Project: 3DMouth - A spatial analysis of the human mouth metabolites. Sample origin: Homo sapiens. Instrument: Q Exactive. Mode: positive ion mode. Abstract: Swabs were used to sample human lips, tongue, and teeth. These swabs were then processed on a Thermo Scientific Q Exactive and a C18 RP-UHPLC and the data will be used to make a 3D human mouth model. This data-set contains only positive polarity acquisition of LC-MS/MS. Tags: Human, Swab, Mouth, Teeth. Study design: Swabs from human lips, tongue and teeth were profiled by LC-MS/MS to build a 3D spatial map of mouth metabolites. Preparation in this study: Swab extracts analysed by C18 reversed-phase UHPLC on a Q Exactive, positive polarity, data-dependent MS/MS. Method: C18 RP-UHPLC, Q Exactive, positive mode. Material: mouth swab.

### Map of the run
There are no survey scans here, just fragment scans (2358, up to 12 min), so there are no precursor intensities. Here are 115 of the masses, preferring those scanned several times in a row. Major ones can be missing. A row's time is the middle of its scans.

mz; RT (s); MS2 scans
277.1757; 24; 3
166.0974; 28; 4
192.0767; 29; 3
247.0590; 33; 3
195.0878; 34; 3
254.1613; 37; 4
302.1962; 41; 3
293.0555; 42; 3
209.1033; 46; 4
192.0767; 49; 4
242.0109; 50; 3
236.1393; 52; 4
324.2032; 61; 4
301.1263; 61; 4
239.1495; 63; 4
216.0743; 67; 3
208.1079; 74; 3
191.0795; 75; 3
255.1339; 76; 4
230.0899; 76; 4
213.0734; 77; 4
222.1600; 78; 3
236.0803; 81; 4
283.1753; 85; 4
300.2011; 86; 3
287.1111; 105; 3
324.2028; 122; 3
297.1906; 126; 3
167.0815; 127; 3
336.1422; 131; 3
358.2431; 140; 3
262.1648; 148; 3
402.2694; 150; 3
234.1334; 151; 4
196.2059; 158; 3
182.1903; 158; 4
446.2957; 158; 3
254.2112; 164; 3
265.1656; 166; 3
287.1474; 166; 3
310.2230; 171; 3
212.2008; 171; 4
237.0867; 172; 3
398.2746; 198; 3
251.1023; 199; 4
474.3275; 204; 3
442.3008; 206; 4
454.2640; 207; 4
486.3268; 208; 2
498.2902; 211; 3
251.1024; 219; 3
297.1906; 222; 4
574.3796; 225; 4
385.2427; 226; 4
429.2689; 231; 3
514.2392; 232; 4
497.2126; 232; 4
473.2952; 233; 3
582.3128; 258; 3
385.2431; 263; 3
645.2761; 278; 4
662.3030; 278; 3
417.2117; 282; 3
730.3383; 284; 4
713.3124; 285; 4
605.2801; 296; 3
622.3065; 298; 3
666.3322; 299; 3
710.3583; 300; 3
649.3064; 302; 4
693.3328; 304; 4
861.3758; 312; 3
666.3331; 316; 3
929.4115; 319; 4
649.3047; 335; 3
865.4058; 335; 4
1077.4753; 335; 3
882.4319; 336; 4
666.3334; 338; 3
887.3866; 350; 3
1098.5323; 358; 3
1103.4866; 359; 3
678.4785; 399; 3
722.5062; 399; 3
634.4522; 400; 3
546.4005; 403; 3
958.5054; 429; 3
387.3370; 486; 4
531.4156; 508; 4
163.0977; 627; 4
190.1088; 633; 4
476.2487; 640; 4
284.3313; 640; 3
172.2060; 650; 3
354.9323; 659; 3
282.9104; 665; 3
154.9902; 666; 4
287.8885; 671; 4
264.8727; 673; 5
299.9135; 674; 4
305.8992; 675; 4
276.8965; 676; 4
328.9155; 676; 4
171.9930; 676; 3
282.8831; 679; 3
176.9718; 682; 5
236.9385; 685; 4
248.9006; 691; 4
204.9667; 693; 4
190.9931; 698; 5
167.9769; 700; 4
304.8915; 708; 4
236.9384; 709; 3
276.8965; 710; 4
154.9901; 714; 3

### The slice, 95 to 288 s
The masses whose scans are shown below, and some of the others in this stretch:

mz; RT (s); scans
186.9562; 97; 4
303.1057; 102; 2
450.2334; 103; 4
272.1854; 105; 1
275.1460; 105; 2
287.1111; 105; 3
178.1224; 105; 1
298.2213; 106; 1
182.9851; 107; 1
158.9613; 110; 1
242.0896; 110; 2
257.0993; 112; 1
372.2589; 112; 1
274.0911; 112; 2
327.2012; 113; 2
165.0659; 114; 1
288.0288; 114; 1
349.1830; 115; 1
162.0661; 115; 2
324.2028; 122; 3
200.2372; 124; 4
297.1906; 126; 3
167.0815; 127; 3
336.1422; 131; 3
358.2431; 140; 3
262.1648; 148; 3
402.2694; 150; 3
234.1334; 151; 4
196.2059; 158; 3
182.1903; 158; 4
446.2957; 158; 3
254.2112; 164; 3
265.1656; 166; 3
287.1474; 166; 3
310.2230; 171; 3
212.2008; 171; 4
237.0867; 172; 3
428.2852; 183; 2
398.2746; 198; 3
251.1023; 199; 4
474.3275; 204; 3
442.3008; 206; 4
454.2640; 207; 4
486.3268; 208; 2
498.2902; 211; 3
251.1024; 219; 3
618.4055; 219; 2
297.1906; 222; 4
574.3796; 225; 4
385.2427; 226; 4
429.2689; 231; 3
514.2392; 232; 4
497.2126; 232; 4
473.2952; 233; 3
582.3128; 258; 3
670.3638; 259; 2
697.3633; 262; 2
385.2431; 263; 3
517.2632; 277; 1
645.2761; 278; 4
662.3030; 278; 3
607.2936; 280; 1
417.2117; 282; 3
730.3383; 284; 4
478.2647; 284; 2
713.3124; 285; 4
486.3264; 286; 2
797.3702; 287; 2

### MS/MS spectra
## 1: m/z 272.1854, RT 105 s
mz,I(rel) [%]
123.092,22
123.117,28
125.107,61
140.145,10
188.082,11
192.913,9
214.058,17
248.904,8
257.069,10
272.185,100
Ion C14H26NO4+, likely [M+H]+ of C14H25NO4; structure open.

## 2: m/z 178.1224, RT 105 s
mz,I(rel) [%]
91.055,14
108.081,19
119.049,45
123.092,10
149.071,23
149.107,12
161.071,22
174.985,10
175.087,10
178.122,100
Ion C11H16NO+, likely [M+H]+ of C11H15NO; structure open.

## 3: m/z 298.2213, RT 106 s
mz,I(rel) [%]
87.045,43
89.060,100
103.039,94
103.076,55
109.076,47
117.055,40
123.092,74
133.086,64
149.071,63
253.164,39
Tentative composition C13H32NO6+. This scan alone may not settle the call.
Assigned peaks: 87.045: C4H7O2+; 89.060: C4H9O2+; 103.039: C4H7O3+; 103.076: C5H11O2+; 117.055: C5H9O3+; 253.164: C11H25O6+ (C2H7N lost)

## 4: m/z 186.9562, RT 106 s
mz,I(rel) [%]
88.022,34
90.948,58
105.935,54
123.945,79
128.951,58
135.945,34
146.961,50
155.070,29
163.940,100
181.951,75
Reads as inorganic or metal-containing ion.

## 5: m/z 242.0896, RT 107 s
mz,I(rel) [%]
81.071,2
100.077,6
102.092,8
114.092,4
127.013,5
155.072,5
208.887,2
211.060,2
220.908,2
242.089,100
The ion is C11H13N3NaO2+. Another ion of the same compound would help confirm this.

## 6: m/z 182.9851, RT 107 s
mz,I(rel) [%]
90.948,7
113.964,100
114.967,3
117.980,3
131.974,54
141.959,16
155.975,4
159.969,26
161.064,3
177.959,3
Reads as inorganic or metal-containing ion.

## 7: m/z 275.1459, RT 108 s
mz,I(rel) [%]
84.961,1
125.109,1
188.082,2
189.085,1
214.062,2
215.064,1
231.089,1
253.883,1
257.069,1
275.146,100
Tentative composition C11H24NaO6+. Another ion of the same compound would help confirm this.

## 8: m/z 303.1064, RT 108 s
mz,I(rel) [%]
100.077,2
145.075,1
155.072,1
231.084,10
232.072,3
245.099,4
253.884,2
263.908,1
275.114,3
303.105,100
Tentative composition C11H20NaO8+. Another ion of the same compound would help confirm this.
Assigned peaks: 231.084: C8H16NaO6+ (C3H4O2 lost); 245.099: C9H18NaO6+ (C2H2O2 lost); 275.114: C10H20NaO7+ (CO lost); 303.105: C11H20NaO8+ precursor

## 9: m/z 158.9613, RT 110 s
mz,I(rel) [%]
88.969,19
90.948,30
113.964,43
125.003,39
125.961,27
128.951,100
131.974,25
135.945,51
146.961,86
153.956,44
Reads as salt cluster ion.

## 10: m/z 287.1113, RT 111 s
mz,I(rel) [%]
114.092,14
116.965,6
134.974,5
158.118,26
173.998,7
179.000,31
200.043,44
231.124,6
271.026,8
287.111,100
Ion C12H16N4NaO3+, likely [M+Na]+ of C12H16N4O3; structure open. Another ion of the same compound would help confirm this.
Assigned peaks: 114.092: C6H12NO+; 200.043: C8H7N3NaO2+ (C4H9NO lost); 287.111: C12H16N4NaO3+ precursor

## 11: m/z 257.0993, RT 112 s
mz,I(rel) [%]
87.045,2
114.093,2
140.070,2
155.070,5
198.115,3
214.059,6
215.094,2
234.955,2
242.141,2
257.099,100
Fragments with one fitting formula: 87.045 C4H7O2+.

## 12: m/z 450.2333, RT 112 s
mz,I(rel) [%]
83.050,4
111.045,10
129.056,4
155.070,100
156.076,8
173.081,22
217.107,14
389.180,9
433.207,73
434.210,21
[M+NH4]+ of C20H32O10, probably 1,4,7,14,17,20-hexaoxacyclohexacosane-8,13,21,26-tetrone, O=C1CCCCC(=O)OCCOCCOC(=O)CCCCC(=O)OCCOCCO1. Class: Carboxylic acids and derivatives.
Ranked candidates for C20H32O10 [M+NH4]+: 1,4,7,14,17,20-hexaoxacyclohexacosane-8,13,21,26-tetrone, O=C1CCCCC(=O)OCCOCCOC(=O)CCCCC(=O)OCCOCCO1 0.74; other 0.26
Assigned peaks: 83.050: C5H7O+; 111.045: C6H7O2+; 217.107: C10H17O5+; 389.180: C18H29O9+ (C2H7NO lost); 433.207: C20H33O10+ (NH3 lost)

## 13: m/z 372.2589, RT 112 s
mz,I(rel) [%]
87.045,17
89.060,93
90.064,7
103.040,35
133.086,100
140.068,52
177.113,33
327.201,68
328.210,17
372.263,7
Ion C16H38NO8+, likely [M+NH4]+ of C16H34O8; structure open. This scan alone may not settle the call.
Ranked candidates for C16H34O8 [M+NH4]+: CCOCCOCCOCCOCCOCCOCCOCCO 0.16; other 0.84
Assigned peaks: 87.045: C4H7O2+; 89.060: C4H9O2+; 103.040: C4H7O3+; 177.113: C8H17O4+; 327.201: C14H31O8+ (C2H7N lost); 372.263: C16H38NO8+ precursor

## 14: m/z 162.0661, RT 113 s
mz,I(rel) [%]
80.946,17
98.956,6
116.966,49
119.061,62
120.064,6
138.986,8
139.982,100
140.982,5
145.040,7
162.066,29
Ion C8H8N3O+, likely [M+H]+ of C8H7N3O; structure open. Some main peaks are unassigned, so the spectrum may be mixed.

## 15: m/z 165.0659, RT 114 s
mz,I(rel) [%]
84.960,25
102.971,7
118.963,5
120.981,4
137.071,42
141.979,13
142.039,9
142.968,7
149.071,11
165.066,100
Tentative composition C8H9N2O2+.

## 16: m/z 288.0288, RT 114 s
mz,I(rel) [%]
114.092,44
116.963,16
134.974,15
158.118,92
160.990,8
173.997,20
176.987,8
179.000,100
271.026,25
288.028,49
Reads as iron adduct ion (FeC10H16O6+).

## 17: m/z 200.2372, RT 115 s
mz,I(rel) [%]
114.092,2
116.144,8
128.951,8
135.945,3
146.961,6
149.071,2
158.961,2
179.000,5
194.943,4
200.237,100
Tentative composition C13H30N+.

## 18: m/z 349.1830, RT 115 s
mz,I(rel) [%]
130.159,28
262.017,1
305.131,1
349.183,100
The ion is C14H30NaO8+. Another ion of the same compound would help confirm this.

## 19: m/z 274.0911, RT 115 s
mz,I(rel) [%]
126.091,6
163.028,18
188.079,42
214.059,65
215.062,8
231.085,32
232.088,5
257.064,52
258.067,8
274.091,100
Tentative composition C10H13N5NaO3+.
Assigned peaks: 126.091: C7H12NO+; 214.059: C9H9N3NaO2+ (CH4N2O lost); 231.085: C9H12N4NaO2+ (HNCO lost); 257.064: C10H10N4NaO3+ (NH3 lost); 274.091: C10H13N5NaO3+ precursor

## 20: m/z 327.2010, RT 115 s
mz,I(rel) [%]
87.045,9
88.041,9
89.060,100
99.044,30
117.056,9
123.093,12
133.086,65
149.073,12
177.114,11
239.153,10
C14H30O8, seen as [M+H]+; assigned to heptaethylene glycol, OCCOCCOCCOCCOCCOCCOCCO.
Ranked candidates for C14H30O8 [M+H]+: heptaethylene glycol, OCCOCCOCCOCCOCCOCCOCCO 0.95; other 0.05
Assigned peaks: 87.045: C4H7O2+; 89.060: C4H9O2+; 99.044: C5H7O2+; 117.056: C5H9O3+; 177.114: C8H17O4+

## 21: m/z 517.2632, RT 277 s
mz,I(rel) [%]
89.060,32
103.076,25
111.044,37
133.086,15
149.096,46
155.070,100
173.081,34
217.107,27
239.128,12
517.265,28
Fragments with one fitting formula: 89.060 C4H9O2+. Often a marker: 89.060 (polyethylene glycol unit); isomers are possible.

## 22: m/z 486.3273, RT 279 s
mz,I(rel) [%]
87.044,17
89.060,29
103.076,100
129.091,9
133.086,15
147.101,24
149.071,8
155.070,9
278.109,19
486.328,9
Tentatively C=CCOCCOCCOCCOCCOCCOCCOCCOCCOCCOC (C22H44O10, [M+NH4]+). This scan alone may not settle the call.
Ranked candidates for C22H44O10 [M+NH4]+: C=CCOCCOCCOCCOCCOCCOCCOCCOCCOCCOC 0.56; other 0.44
Assigned peaks: 87.044: C4H7O2+; 89.060: C4H9O2+; 103.076: C5H11O2+; 129.091: C7H13O2+; 147.101: C7H15O3+; 486.328: C22H48NO10+ precursor

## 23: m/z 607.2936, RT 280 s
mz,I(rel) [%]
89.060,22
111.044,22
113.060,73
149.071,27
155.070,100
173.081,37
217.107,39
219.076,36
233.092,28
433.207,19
Fragments with one fitting formula: 89.060 C4H9O2+. Often a marker: 89.060 (polyethylene glycol unit); isomers are possible.

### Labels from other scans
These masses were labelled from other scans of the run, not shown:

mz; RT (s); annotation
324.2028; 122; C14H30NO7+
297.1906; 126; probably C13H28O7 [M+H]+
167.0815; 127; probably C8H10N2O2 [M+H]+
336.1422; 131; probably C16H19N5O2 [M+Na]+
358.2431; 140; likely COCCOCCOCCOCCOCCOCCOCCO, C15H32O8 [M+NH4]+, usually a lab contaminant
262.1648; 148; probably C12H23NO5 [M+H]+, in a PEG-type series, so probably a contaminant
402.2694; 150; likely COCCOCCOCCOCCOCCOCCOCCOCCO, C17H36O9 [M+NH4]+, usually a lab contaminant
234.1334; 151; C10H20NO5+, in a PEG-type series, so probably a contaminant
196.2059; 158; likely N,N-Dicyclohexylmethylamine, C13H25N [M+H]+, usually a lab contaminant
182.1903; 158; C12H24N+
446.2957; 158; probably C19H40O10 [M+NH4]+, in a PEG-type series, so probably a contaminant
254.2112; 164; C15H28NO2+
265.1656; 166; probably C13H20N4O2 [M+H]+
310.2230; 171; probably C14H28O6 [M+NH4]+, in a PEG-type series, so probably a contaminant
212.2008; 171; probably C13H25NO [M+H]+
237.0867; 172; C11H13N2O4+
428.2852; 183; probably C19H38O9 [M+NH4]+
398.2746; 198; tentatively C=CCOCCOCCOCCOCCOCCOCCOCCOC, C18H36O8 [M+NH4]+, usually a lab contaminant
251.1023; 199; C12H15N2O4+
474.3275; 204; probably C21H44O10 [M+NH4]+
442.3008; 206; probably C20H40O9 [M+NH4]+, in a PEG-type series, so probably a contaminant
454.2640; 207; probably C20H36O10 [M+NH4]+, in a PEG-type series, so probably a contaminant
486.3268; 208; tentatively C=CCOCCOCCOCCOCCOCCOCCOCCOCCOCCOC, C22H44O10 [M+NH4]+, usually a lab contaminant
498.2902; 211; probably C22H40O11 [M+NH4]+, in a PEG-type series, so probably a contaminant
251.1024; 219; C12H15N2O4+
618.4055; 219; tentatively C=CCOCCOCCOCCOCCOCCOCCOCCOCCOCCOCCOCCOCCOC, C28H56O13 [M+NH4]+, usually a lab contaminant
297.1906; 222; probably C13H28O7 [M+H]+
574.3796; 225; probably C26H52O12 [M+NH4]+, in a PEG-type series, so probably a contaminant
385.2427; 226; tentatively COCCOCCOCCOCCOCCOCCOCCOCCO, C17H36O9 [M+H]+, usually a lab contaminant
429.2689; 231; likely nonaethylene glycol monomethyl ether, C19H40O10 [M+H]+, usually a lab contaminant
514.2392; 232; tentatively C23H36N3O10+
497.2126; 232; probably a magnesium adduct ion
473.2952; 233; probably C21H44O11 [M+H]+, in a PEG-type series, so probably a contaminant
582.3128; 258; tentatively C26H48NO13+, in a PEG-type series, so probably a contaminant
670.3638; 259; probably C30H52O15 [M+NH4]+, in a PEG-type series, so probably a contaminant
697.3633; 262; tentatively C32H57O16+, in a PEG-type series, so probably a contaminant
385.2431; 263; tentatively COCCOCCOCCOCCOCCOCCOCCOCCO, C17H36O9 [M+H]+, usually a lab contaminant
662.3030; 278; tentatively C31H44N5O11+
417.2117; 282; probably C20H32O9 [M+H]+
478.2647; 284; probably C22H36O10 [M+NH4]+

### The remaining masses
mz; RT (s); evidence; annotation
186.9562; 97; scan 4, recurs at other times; probably an inorganic or metal-containing ion (perhaps background, or a peak's tail)
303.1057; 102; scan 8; tentatively C11H20NaO8+
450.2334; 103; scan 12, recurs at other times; likely 1,4,7,14,17,20-hexaoxacyclohexacosane-8,13,21,26-tetrone, C20H32O10 [M+NH4]+, usually a lab contaminant (perhaps background, or a peak's tail)
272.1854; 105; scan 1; probably C14H25NO4 [M+H]+
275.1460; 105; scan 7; tentatively C11H24NaO6+
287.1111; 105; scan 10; probably C12H16N4O3 [M+Na]+
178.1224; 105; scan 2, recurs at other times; probably C11H15NO [M+H]+ (perhaps background, or a peak's tail)
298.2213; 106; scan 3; tentatively C13H32NO6+, in a PEG-type series, so probably a contaminant
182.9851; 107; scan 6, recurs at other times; probably an inorganic or metal-containing ion (perhaps background, or a peak's tail)
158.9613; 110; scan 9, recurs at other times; probably a salt cluster ion (perhaps background, or a peak's tail)
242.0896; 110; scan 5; probably C11H13N3NaO2+
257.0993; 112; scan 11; unknown
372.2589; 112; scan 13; probably C16H34O8 [M+NH4]+
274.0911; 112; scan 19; tentatively C10H13N5NaO3+
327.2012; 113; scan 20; heptaethylene glycol, C14H30O8 [M+H]+, usually a lab contaminant
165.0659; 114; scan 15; tentatively C8H9N2O2+
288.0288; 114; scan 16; probably an iron adduct ion
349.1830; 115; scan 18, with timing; probably [M+Na]+ of the molecule that gives 327.2012 (heptaethylene glycol), usually a lab contaminant
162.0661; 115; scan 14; probably C8H7N3O [M+H]+ (the spectrum may be mixed)
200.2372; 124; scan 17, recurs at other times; tentatively C13H30N+ (perhaps background, or a peak's tail)
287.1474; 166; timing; probably [M+Na]+ of the molecule that gives 265.1656 (C13H20N4O2)
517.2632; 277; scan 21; unknown
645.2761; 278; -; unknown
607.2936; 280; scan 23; unknown
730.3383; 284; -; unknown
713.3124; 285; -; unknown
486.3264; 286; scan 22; tentatively C=CCOCCOCCOCCOCCOCCOCCOCCOCCOCCOC, C22H44O10 [M+NH4]+, usually a lab contaminant
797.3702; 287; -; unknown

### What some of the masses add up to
- At 113 s, 2 masses probably come from one molecule, heptaethylene glycol (C14H30O8), usually a lab contaminant: 327.2012 [M+H]+ and 349.1830 [M+Na]+.
- At 166 s, 2 masses probably come from one molecule, C13H20N4O2: 265.1656 [M+H]+ and 287.1474 [M+Na]+.